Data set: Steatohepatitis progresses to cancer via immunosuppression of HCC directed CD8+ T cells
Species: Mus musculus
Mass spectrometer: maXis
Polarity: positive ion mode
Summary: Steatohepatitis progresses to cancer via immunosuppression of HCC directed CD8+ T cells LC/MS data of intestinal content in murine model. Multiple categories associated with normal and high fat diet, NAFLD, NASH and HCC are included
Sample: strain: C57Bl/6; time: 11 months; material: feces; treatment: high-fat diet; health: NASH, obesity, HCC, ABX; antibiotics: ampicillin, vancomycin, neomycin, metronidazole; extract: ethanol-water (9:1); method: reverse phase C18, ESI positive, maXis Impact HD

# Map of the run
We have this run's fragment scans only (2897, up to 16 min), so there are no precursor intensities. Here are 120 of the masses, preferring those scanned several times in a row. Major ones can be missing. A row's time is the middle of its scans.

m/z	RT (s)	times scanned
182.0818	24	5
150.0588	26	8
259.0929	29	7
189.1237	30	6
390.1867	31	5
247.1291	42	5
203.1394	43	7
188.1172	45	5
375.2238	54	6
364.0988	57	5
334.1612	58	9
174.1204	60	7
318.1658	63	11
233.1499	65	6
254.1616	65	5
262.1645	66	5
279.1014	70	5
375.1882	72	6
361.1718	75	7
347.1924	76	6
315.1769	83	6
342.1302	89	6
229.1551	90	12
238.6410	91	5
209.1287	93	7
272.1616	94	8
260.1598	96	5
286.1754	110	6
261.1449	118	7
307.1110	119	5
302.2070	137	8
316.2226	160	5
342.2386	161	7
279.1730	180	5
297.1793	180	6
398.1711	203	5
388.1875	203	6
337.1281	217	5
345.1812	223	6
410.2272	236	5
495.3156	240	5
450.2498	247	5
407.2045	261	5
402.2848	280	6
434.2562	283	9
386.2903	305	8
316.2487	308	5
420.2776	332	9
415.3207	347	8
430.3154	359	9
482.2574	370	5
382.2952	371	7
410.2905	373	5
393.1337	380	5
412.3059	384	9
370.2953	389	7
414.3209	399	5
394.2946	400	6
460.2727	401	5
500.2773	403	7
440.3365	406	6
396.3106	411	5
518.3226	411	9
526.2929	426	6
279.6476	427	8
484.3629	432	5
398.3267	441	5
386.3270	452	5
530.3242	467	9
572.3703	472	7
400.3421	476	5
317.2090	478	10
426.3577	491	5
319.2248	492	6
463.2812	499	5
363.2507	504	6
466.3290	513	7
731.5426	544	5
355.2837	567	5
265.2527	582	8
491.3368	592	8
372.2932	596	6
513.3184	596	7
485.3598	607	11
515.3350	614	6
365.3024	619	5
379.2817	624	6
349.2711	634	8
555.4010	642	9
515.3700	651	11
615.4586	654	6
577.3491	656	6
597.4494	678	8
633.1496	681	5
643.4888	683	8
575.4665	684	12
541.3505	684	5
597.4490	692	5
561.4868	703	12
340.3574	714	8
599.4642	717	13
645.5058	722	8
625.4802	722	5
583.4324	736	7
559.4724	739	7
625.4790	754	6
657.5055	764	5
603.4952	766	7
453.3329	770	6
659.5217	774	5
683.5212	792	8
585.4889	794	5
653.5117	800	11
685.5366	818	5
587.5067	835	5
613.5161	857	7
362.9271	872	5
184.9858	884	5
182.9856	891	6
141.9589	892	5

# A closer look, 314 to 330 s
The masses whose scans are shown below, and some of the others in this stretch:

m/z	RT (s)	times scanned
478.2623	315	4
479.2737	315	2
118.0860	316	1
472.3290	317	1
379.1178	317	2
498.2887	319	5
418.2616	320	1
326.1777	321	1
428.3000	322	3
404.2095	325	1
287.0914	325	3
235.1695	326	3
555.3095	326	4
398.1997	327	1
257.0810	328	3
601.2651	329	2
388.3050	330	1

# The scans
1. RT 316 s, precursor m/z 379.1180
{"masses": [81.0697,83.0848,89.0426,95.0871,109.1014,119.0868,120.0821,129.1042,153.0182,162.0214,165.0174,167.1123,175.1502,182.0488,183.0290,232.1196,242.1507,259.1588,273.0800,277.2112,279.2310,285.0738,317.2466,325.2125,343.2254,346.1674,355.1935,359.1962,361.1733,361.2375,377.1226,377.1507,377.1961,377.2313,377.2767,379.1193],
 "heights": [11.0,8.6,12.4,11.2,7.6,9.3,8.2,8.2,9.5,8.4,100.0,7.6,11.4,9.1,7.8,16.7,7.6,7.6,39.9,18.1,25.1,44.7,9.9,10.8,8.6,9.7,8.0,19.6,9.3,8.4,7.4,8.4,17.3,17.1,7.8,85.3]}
By mass alone: 109.1014 C8H13+, 81.0697 C6H9+.

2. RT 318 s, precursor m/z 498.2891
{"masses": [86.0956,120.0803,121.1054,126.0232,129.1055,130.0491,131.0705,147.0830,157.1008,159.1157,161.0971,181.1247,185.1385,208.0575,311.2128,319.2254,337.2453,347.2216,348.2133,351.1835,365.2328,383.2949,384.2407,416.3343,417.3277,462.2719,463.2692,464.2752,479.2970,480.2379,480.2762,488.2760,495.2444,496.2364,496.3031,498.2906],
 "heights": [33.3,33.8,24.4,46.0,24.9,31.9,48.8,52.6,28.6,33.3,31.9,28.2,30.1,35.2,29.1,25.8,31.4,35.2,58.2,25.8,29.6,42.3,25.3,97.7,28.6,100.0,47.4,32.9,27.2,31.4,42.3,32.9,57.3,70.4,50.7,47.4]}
By mass alone: 157.1008 C12H13+, 131.0705 C6H11O3+.

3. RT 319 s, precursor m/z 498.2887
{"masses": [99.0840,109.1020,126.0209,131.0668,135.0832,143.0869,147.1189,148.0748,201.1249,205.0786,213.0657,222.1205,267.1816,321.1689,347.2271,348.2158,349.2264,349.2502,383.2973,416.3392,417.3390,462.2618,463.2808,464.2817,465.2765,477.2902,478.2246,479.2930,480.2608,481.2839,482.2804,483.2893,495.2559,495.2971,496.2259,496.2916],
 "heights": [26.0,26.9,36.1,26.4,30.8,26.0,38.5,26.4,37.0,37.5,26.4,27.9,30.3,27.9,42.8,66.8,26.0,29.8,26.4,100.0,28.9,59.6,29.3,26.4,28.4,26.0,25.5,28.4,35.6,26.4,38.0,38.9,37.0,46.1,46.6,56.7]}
Tentative composition C26H44NO6S+. This scan alone may not settle the call.

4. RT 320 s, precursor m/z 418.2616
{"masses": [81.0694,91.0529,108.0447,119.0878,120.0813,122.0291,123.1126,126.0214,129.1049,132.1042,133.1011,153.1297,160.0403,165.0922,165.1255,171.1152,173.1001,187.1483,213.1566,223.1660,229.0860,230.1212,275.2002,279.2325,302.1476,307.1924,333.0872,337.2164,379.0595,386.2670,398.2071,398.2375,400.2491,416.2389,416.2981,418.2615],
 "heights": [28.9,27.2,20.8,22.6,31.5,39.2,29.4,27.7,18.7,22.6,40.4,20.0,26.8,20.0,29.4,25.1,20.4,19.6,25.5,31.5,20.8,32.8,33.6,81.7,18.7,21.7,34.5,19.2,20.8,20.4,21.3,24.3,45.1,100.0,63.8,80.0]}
Tentative composition C21H40NO5S+. This scan alone may not settle the call.

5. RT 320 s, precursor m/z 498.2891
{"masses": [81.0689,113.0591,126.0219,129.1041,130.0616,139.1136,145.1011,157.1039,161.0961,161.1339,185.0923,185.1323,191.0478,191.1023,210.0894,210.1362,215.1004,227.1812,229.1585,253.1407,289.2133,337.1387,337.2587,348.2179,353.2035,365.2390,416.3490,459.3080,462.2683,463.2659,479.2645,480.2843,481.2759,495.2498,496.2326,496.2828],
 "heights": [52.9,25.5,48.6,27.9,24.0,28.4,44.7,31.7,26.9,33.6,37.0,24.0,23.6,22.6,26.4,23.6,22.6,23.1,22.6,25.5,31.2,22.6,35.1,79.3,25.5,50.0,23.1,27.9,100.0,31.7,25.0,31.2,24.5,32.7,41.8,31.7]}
Tentative composition C26H44NO6S+. This scan alone may not settle the call.

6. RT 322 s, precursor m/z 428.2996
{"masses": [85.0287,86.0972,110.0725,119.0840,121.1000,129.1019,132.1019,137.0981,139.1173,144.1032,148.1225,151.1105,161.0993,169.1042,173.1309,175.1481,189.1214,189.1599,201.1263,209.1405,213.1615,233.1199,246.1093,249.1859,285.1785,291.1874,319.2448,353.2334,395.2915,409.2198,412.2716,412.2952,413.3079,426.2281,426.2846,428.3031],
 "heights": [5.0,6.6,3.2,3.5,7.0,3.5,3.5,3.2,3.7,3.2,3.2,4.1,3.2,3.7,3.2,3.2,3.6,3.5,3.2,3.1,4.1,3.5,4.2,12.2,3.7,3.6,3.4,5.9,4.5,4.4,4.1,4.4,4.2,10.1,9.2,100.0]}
[M+H]+ of CAR 16:2;O2, C23H41NO6 (rule-based lipid annotation).
Peak assignments:
85.0287: C4H5O2+
86.0972: C5H12N+
132.1019: C6H14NO2+
175.1481: C13H19+
209.1405: C12H19NO2+•
249.1859: C16H25O2+
353.2334: C20H33O5+
428.3031: C23H42NO6+ (precursor)

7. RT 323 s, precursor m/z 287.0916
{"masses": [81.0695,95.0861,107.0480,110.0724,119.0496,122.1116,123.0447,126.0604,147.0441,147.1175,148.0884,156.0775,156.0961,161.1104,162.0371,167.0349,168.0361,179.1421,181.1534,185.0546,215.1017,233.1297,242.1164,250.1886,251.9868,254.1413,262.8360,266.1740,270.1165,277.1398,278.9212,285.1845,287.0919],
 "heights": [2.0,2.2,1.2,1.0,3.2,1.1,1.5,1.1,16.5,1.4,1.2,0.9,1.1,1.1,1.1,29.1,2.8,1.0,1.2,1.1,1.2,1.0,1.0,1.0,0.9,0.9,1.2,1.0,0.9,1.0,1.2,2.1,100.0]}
Likely formula C16H14O5 ([M+H]+, ion C16H15O5+). This scan alone may not settle the call.
Peak assignments:
81.0695: C6H9+
119.0496: C8H7O+
123.0447: C7H7O2+
147.0441: C9H7O2+
167.0349: C8H7O4+
287.0919: C16H15O5+ (precursor)
Chance of each structure for C16H14O5 [M+H]+:
18% Sakuranetin, COc1cc(O)c2c(c1)OC(c1ccc(O)cc1)CC2=O
5% Poriol, Cc1c(O)cc2c(c1O)C(=O)CC(c1ccc(O)cc1)O2
4% COc1cc(O)cc2c1OC(c1ccc(O)cc1)CC2=O
4% COc1cc(O)cc2c1C(=O)CC(c1ccc(O)cc1)O2
69% none of these

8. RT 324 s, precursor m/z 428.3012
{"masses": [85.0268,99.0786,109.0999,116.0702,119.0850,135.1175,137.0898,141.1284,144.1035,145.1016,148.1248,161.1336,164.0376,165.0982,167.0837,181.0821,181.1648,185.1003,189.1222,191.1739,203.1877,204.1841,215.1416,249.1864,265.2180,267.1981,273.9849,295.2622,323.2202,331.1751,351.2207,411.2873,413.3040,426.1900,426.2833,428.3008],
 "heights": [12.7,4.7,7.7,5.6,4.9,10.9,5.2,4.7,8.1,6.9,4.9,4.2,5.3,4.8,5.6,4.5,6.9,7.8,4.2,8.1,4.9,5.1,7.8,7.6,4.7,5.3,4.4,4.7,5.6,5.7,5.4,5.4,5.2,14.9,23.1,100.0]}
Tentative composition C23H42NO6+. This scan alone may not settle the call.

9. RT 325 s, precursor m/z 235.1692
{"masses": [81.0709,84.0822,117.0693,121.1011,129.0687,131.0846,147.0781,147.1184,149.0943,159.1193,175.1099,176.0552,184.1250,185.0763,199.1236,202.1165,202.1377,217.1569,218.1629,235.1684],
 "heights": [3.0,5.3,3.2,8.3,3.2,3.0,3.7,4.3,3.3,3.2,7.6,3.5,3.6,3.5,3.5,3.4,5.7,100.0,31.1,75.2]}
Likely formula C15H22O2 ([M+H]+, ion C15H23O2+).

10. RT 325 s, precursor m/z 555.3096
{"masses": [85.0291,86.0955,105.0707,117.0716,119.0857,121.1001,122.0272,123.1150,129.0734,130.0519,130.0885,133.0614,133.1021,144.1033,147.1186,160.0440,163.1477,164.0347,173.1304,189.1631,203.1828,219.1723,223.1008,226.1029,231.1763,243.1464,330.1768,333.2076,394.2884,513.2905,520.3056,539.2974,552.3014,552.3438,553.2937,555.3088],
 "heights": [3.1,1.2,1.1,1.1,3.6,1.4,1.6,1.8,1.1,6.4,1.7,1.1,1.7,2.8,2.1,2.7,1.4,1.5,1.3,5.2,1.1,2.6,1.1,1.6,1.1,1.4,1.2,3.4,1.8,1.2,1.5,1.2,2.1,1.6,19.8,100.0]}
By mass alone: 163.1477 C12H19+, 119.0857 C9H11+.

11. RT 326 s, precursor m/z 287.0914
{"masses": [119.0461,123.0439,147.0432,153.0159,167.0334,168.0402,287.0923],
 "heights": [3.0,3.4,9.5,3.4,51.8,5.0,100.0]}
[M+H]+ of C16H14O5; a weak lead is Sakuranetin, COc1cc(O)c2c(c1)OC(c1ccc(O)cc1)CC2=O or something close to it. This scan alone may not settle the call.
Peak assignments:
123.0439: C7H7O2+
147.0432: C9H7O2+
167.0334: C8H7O4+
287.0923: C16H15O5+ (precursor)
Chance of each structure for C16H14O5 [M+H]+:
23% Sakuranetin, COc1cc(O)c2c(c1)OC(c1ccc(O)cc1)CC2=O
4% Poriol, Cc1c(O)cc2c(c1O)C(=O)CC(c1ccc(O)cc1)O2
3% COc1cc(O)c2c(c1)C(=O)CC(c1ccc(O)cc1)O2
3% COc1cc(O)cc2c1C(=O)CC(c1ccc(O)cc1)O2
67% none of these

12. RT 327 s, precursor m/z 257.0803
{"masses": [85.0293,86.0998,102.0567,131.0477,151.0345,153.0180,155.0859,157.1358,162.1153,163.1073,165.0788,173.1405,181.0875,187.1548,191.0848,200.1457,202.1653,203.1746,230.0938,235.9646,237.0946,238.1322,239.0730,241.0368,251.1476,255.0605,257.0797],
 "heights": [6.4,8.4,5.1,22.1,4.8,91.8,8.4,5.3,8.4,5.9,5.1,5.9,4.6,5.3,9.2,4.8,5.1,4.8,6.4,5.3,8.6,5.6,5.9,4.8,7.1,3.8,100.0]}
Tentative composition C15H13O4+.
Peak assignments:
85.0293: C4H5O2+
153.0180: C7H5O4+
155.0859: C12H11+
257.0797: C15H13O4+ (precursor)
Chance of each structure for C15H12O4 [M+H]+:
12% Pinocembrin, O=C1CC(c2ccccc2)Oc2cc(O)cc(O)c21
88% none of these

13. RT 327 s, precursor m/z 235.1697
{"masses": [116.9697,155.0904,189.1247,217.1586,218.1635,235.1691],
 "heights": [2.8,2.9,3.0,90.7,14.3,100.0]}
Tentative composition C15H23O2+.
Peak assignments:
217.1586: C15H21O+
235.1691: C15H23O2+ (precursor)

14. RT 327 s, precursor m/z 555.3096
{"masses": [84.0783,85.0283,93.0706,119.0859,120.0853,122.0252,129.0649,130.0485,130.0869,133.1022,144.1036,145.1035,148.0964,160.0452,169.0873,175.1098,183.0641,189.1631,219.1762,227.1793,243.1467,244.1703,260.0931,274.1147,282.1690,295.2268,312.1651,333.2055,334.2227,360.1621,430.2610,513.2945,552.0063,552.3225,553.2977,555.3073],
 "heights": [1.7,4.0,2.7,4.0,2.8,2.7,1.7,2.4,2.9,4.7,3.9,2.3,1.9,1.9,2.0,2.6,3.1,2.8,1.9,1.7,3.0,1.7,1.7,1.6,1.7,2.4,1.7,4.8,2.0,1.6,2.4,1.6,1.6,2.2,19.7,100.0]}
By mass alone: 148.0964 C6H14NO3+, 119.0859 C9H11+, 85.0283 C4H5O2+.

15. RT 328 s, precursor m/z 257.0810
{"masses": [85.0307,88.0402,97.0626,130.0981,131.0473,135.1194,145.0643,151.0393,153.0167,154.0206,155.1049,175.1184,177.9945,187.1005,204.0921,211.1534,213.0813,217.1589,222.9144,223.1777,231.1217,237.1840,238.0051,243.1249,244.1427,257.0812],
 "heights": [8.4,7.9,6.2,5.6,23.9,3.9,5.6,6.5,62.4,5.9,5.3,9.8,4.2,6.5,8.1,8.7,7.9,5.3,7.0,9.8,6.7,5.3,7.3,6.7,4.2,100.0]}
Tentative composition C15H13O4+.

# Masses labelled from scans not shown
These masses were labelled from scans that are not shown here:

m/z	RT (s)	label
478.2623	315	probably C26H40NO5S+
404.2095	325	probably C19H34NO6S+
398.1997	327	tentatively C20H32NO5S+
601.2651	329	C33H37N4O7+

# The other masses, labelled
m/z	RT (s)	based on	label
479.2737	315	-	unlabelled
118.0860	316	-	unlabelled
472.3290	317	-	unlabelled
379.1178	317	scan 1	unlabelled
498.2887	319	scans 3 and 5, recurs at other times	tentatively C26H44NO6S+ (perhaps background, or a peak's tail)
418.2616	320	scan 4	tentatively C21H40NO5S+
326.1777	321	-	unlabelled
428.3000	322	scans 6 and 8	CAR 16:2;O2, C23H41NO6 [M+H]+
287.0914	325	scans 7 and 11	tentatively Sakuranetin or an isomer, C16H14O5 [M+H]+
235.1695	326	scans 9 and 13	probably C15H22O2 [M+H]+
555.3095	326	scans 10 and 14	unlabelled
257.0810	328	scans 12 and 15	tentatively C15H13O4+
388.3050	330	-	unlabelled